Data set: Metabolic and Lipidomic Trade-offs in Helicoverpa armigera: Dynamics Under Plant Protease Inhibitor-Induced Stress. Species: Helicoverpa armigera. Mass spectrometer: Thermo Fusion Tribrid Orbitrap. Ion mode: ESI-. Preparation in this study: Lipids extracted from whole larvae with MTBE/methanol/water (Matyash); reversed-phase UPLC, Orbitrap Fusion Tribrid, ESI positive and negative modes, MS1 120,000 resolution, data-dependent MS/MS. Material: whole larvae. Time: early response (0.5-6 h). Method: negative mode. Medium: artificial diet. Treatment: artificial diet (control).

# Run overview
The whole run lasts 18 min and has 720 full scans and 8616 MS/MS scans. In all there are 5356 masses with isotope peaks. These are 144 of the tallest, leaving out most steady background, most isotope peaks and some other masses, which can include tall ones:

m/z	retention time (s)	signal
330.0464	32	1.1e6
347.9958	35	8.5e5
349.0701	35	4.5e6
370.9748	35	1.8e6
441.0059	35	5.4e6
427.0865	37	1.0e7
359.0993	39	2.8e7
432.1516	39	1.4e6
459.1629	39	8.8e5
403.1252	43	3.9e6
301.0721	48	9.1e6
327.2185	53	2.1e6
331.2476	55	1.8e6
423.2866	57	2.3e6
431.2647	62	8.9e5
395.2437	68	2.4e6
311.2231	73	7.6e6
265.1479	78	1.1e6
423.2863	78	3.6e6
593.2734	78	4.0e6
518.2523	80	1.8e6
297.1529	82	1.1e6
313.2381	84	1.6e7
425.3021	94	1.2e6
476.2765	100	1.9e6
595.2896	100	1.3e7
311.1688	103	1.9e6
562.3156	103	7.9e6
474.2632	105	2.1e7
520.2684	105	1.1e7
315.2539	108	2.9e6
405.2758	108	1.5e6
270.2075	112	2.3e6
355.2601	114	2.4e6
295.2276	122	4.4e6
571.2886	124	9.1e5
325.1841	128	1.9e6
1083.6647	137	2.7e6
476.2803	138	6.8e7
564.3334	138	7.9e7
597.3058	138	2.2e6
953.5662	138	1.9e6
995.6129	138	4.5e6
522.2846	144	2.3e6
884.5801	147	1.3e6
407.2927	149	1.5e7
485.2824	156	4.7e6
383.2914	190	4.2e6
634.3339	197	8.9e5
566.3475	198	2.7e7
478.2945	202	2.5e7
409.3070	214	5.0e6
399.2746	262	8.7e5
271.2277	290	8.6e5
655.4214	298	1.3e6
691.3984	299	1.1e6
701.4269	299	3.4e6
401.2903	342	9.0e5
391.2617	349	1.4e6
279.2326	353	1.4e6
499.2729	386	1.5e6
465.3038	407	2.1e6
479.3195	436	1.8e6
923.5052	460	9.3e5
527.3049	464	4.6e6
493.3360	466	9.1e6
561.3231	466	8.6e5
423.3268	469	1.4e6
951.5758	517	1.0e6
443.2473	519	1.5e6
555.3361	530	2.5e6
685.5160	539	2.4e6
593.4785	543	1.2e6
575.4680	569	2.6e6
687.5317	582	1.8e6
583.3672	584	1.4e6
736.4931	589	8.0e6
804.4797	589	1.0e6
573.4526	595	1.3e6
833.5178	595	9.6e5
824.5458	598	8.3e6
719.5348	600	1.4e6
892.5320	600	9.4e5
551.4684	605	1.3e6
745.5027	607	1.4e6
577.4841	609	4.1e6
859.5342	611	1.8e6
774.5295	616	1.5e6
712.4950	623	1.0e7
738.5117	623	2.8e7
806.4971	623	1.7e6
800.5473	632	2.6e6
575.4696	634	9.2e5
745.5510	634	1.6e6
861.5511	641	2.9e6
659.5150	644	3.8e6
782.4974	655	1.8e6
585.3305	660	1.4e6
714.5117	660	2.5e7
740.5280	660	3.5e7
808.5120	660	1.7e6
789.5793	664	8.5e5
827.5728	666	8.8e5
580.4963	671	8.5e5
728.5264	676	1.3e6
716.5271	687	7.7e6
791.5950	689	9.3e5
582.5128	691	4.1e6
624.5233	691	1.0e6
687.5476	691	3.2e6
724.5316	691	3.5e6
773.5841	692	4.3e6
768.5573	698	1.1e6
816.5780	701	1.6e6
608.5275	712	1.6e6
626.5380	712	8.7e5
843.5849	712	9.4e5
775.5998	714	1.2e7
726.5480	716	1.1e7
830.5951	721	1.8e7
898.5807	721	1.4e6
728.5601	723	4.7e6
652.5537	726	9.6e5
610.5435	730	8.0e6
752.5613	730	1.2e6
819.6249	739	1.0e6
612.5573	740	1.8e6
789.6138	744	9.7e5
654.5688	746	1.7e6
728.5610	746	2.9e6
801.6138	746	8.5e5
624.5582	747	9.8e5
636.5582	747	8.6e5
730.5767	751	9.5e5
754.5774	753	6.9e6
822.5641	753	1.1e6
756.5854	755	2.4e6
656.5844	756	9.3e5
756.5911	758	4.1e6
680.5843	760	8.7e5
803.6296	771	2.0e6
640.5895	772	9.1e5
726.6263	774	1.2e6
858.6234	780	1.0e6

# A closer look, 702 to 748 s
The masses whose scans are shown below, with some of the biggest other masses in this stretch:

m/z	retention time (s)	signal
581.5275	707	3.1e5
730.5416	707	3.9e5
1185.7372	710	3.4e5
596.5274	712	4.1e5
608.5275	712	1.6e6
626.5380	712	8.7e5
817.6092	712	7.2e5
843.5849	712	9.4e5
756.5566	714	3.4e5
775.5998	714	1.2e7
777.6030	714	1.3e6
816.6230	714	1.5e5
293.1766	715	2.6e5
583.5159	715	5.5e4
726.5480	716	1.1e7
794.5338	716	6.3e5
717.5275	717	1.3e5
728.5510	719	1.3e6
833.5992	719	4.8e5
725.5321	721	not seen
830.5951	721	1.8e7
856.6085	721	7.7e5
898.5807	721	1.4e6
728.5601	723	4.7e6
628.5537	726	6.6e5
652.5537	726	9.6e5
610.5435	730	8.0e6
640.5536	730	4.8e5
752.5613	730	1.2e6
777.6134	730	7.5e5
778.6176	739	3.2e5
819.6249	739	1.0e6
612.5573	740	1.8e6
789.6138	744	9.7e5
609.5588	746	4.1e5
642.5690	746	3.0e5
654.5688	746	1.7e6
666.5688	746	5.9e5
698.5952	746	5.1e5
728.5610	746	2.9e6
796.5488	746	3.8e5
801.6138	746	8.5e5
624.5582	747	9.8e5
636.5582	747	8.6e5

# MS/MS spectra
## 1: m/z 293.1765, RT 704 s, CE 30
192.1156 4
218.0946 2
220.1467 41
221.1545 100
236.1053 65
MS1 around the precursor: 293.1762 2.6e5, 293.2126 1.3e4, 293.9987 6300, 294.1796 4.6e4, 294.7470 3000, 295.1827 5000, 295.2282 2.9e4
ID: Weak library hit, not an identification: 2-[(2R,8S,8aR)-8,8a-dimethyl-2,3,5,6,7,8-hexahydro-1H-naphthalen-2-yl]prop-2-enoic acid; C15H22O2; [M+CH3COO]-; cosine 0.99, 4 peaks. Formula candidates: C17H25O4-, score 0.86.

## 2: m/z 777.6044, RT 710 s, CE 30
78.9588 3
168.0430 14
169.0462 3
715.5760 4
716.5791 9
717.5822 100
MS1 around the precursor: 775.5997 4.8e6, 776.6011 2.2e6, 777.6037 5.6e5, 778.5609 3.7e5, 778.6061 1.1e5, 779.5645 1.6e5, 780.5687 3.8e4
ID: Probably SM 36:1;O2, C41H83N2O6P, as [M+HCOO]-. The selected precursor is its M+2 isotope peak. Estimated probability 0.84.

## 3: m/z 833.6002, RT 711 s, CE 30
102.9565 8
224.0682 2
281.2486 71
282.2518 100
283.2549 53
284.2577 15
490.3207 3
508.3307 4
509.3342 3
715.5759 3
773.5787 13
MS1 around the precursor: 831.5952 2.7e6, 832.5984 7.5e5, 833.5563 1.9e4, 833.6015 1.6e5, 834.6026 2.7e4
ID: Ion formula C44H86N2O10P-; adduct and structure open. This ion alone may not settle the call. Estimated probability 0.91.
Assigned peaks: 773.5787: C42H82N2O8P- (C2H4O2 lost); 281.2486: C18H33O2-

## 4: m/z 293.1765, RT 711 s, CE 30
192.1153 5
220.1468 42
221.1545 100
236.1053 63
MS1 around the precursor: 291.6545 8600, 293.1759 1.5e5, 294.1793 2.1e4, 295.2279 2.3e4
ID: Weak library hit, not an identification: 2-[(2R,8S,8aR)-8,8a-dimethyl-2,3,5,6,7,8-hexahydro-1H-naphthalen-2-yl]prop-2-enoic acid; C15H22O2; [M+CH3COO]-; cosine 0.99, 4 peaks. Formula candidates: C17H25O4-, score 0.84.

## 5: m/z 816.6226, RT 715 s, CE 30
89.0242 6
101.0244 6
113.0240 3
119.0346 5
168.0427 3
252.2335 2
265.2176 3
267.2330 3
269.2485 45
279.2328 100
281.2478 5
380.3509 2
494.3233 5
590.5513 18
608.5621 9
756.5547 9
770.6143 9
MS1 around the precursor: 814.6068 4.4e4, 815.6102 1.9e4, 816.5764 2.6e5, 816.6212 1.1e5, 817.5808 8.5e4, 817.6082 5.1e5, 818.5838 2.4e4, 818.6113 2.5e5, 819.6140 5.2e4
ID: Ion formula probably C45H86NO11-. Estimated probability 0.61. The spectrum may be mixed.
Assigned peaks: 770.6143: C44H84NO9- (CH2O2 lost); 608.5621: C38H74NO4-; 590.5513: C38H72NO3-; 281.2478: C18H33O2-; 279.2328: C18H31O2-; 269.2485: C17H33O2-; 119.0346: C4H7O4-; 101.0244: C4H5O3-; 89.0242: C3H5O3-

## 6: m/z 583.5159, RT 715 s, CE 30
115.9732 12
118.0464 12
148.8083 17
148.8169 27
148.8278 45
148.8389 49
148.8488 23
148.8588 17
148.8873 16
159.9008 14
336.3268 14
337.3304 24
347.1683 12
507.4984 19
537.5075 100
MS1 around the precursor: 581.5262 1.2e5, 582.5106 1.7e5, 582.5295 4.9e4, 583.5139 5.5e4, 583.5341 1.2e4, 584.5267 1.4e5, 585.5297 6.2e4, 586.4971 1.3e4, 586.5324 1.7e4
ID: Ion formula probably C35H68NO5-. The selected precursor is its M+1 isotope peak.

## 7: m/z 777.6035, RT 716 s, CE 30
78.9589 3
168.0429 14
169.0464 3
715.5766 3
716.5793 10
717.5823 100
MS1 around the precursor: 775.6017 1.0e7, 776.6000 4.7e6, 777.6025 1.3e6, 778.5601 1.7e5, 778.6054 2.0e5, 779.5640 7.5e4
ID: Probably SM 36:1;O2, C41H83N2O6P, as [M+HCOO]-. The selected precursor is its M+2 isotope peak. Estimated probability 0.84.

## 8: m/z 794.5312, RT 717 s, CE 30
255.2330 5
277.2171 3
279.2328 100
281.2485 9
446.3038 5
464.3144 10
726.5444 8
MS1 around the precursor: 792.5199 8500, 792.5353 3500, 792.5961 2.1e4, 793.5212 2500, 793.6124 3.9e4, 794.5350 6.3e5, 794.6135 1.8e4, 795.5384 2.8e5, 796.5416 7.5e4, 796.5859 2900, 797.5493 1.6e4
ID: Lipid PE O-36:3 (C41H78NO7P, [M-H+HCOONa]-); chains and positions are not fixed. This ion alone may not settle the call. Estimated probability 0.90.
Assigned peaks: 281.2485: C18H33O2-; 279.2328: C18H31O2-; 255.2330: C16H31O2-

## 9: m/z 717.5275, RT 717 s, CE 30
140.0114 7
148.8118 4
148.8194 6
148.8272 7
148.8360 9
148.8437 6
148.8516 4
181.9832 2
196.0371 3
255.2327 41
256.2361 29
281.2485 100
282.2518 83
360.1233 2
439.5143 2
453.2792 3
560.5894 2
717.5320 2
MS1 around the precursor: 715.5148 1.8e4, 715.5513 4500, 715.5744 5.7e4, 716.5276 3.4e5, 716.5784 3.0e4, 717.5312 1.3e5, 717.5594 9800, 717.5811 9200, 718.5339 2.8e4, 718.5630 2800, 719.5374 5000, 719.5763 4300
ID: Tentatively the lipid PE 34:1 (C39H76NO8P, [M-H]-). The selected precursor is its M+1 isotope peak. Estimated probability 0.50.

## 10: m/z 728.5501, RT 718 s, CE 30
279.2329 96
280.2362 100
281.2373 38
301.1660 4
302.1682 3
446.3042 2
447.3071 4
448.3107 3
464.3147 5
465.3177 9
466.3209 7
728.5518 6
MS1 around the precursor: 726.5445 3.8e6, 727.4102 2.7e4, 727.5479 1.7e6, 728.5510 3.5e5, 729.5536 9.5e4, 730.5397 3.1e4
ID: Ion formula C41H77NO7P-; adduct and structure open. The selected precursor is its M+2 isotope peak. Estimated probability 0.95.

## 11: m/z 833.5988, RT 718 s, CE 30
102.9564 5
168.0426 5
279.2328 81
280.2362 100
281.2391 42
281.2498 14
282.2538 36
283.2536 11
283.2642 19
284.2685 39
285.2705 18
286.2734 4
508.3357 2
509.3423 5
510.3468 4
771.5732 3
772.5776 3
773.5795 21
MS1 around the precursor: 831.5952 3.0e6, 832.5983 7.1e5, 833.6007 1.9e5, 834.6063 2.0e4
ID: Ion formula probably C44H86N2O10P-. This ion alone may not settle the call. Estimated probability 0.64.
Assigned peaks: 773.5795: C42H82N2O8P- (C2H4O2 lost); 283.2642: C18H35O2-; 281.2498: C18H33O2-; 279.2328: C18H31O2-; 168.0426: C4H11NO4P-

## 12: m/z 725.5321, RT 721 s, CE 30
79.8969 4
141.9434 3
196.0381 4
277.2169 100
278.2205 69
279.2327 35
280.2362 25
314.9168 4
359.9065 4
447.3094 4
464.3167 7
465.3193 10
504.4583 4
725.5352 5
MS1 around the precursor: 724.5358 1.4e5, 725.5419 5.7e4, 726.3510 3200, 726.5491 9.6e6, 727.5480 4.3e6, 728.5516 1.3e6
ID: Probably PE O-36:4, C41H76NO7P, as [M-H]-. The selected precursor is its M+1 isotope peak. Estimated probability 0.82.

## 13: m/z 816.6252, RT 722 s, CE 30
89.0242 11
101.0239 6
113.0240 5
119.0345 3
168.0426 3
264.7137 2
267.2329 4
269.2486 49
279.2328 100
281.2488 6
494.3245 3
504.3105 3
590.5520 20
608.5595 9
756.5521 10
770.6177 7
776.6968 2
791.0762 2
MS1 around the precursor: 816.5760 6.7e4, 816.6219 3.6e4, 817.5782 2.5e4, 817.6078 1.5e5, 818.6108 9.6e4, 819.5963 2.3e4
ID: Ion formula probably C45H86NO11-. Estimated probability 0.61. The spectrum may be mixed.
Assigned peaks: 770.6177: C44H84NO9- (CH2O2 lost); 608.5595: C38H74NO4-; 590.5520: C38H72NO3-; 281.2488: C18H33O2-; 279.2328: C18H31O2-; 269.2486: C17H33O2-; 113.0240: C5H5O3-; 101.0239: C4H5O3-; 89.0242: C3H5O3-

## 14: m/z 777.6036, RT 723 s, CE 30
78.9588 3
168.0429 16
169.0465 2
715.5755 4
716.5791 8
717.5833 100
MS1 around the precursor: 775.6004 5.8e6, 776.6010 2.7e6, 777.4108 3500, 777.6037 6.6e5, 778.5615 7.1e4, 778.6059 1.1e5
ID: Probably SM 36:1;O2, C41H83N2O6P, as [M+HCOO]-. The selected precursor is its M+2 isotope peak. Estimated probability 0.83.

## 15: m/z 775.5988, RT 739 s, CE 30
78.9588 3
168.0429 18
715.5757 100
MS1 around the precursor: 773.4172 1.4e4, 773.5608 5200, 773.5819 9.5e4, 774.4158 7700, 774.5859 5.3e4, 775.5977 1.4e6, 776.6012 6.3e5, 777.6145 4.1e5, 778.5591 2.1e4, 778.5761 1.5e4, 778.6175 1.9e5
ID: Lipid SM 36:1;O2 (C41H83N2O6P, [M+HCOO]-); chains and positions are not fixed. Estimated probability 0.96.
Assigned peaks: 715.5757: C40H80N2O6P- (C2H4O2 lost); 168.0429: C4H11NO4P-

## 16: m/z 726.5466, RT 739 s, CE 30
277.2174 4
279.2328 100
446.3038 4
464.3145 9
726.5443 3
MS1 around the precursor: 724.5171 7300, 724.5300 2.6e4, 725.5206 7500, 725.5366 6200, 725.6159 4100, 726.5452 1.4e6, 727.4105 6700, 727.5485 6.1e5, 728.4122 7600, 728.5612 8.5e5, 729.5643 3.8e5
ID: This mass peaks at the same time as that of scan 8, and together they fit one molecule, C41H78NO7P, as [M-H+HCOONa]- there and [M-H]- here. So this ion is probably C41H77NO7P-.
Assigned peaks: 726.5443: C41H77NO7P- precursor; 464.3145: C23H47NO6P-; 279.2328: C18H31O2-

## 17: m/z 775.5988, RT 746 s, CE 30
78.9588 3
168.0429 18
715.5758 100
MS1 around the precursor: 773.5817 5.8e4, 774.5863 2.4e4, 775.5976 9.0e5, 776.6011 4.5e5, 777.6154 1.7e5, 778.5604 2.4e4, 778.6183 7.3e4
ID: Lipid SM 36:1;O2 (C41H83N2O6P, [M+HCOO]-); chains and positions are not fixed. Estimated probability 0.96.
Assigned peaks: 715.5758: C40H80N2O6P- (C2H4O2 lost); 168.0429: C4H11NO4P-

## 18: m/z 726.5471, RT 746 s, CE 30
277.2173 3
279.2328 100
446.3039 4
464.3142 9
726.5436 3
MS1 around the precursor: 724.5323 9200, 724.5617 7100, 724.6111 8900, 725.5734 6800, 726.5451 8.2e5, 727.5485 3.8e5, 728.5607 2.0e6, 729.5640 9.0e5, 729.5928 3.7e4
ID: This mass peaks at the same time as that of scan 8, and the two masses fit one molecule, C41H78NO7P, as [M-H+HCOONa]- there and [M-H]- here. So this ion is probably C41H77NO7P-.
Assigned peaks: 726.5436: C41H77NO7P- precursor; 464.3142: C23H47NO6P-; 446.3039: C23H45NO5P-; 279.2328: C18H31O2-

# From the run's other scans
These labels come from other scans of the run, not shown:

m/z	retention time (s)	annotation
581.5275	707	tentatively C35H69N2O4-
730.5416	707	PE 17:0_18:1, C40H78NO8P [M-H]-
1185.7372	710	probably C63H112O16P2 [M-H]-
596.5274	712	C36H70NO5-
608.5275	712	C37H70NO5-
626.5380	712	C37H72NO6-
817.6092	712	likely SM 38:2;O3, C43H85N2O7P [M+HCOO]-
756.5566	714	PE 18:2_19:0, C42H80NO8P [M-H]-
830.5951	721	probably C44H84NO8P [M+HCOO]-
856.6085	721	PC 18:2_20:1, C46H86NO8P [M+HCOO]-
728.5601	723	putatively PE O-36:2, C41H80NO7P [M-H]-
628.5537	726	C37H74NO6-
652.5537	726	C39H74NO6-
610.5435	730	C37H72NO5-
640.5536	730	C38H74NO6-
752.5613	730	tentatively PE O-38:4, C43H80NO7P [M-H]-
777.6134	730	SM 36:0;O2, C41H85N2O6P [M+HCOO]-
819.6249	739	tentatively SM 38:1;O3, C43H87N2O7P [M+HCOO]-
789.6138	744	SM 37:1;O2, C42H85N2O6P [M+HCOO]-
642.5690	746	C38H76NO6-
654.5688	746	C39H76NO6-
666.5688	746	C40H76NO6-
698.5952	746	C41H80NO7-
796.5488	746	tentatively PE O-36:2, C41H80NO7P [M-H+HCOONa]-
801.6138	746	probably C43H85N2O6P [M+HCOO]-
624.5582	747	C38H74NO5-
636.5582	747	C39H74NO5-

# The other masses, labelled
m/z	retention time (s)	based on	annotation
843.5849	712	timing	probably [M+HCOO+HCOONa]- of the molecule that gives 775.5998 (SM 36:1;O2)
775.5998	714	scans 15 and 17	SM 36:1;O2, C41H83N2O6P [M+HCOO]-
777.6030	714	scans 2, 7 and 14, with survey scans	probably an isotope peak of 775.5998
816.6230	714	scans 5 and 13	tentatively C45H86NO11- (the spectrum may be mixed)
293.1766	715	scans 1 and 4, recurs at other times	no label (perhaps background, or a peak's tail)
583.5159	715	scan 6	perhaps an isotope peak of C35H68NO5-
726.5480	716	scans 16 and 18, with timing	probably [M-H]- of the molecule that gives 794.5338 (likely PE O-36:3)
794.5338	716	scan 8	likely PE O-36:3, C41H78NO7P [M-H+HCOONa]-
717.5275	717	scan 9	perhaps an isotope peak of C39H75NO8P-
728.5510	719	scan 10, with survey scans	probably an isotope peak of 726.5480
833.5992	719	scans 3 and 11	probably C44H86N2O10P-
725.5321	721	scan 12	perhaps an isotope peak of C41H75NO7P- (not in the survey scan, so doubtful)
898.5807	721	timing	probably [M+HCOO+HCOONa]- of the molecule that gives 830.5951 (C44H84NO8P)
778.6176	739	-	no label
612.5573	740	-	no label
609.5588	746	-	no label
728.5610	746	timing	probably [M-H]- of the molecule that gives 796.5488 (tentatively PE O-36:2)

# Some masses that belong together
- At 714 s, 2 masses probably come from one molecule, SM 36:1;O2 (C41H83N2O6P): 775.5998 [M+HCOO]- and 843.5849 [M+HCOO+HCOONa]-.
- At 716 s, 2 masses probably come from one molecule, likely PE O-36:3 (C41H78NO7P): 794.5338 [M-H+HCOONa]- and 726.5480 [M-H]-.
- At 721 s, 2 masses probably come from one molecule, C44H84NO8P: 830.5951 [M+HCOO]- and 898.5807 [M+HCOO+HCOONa]-.
- At 746 s, 2 masses probably come from one molecule, tentatively PE O-36:2 (C41H80NO7P): 796.5488 [M-H+HCOONa]- and 728.5610 [M-H]-.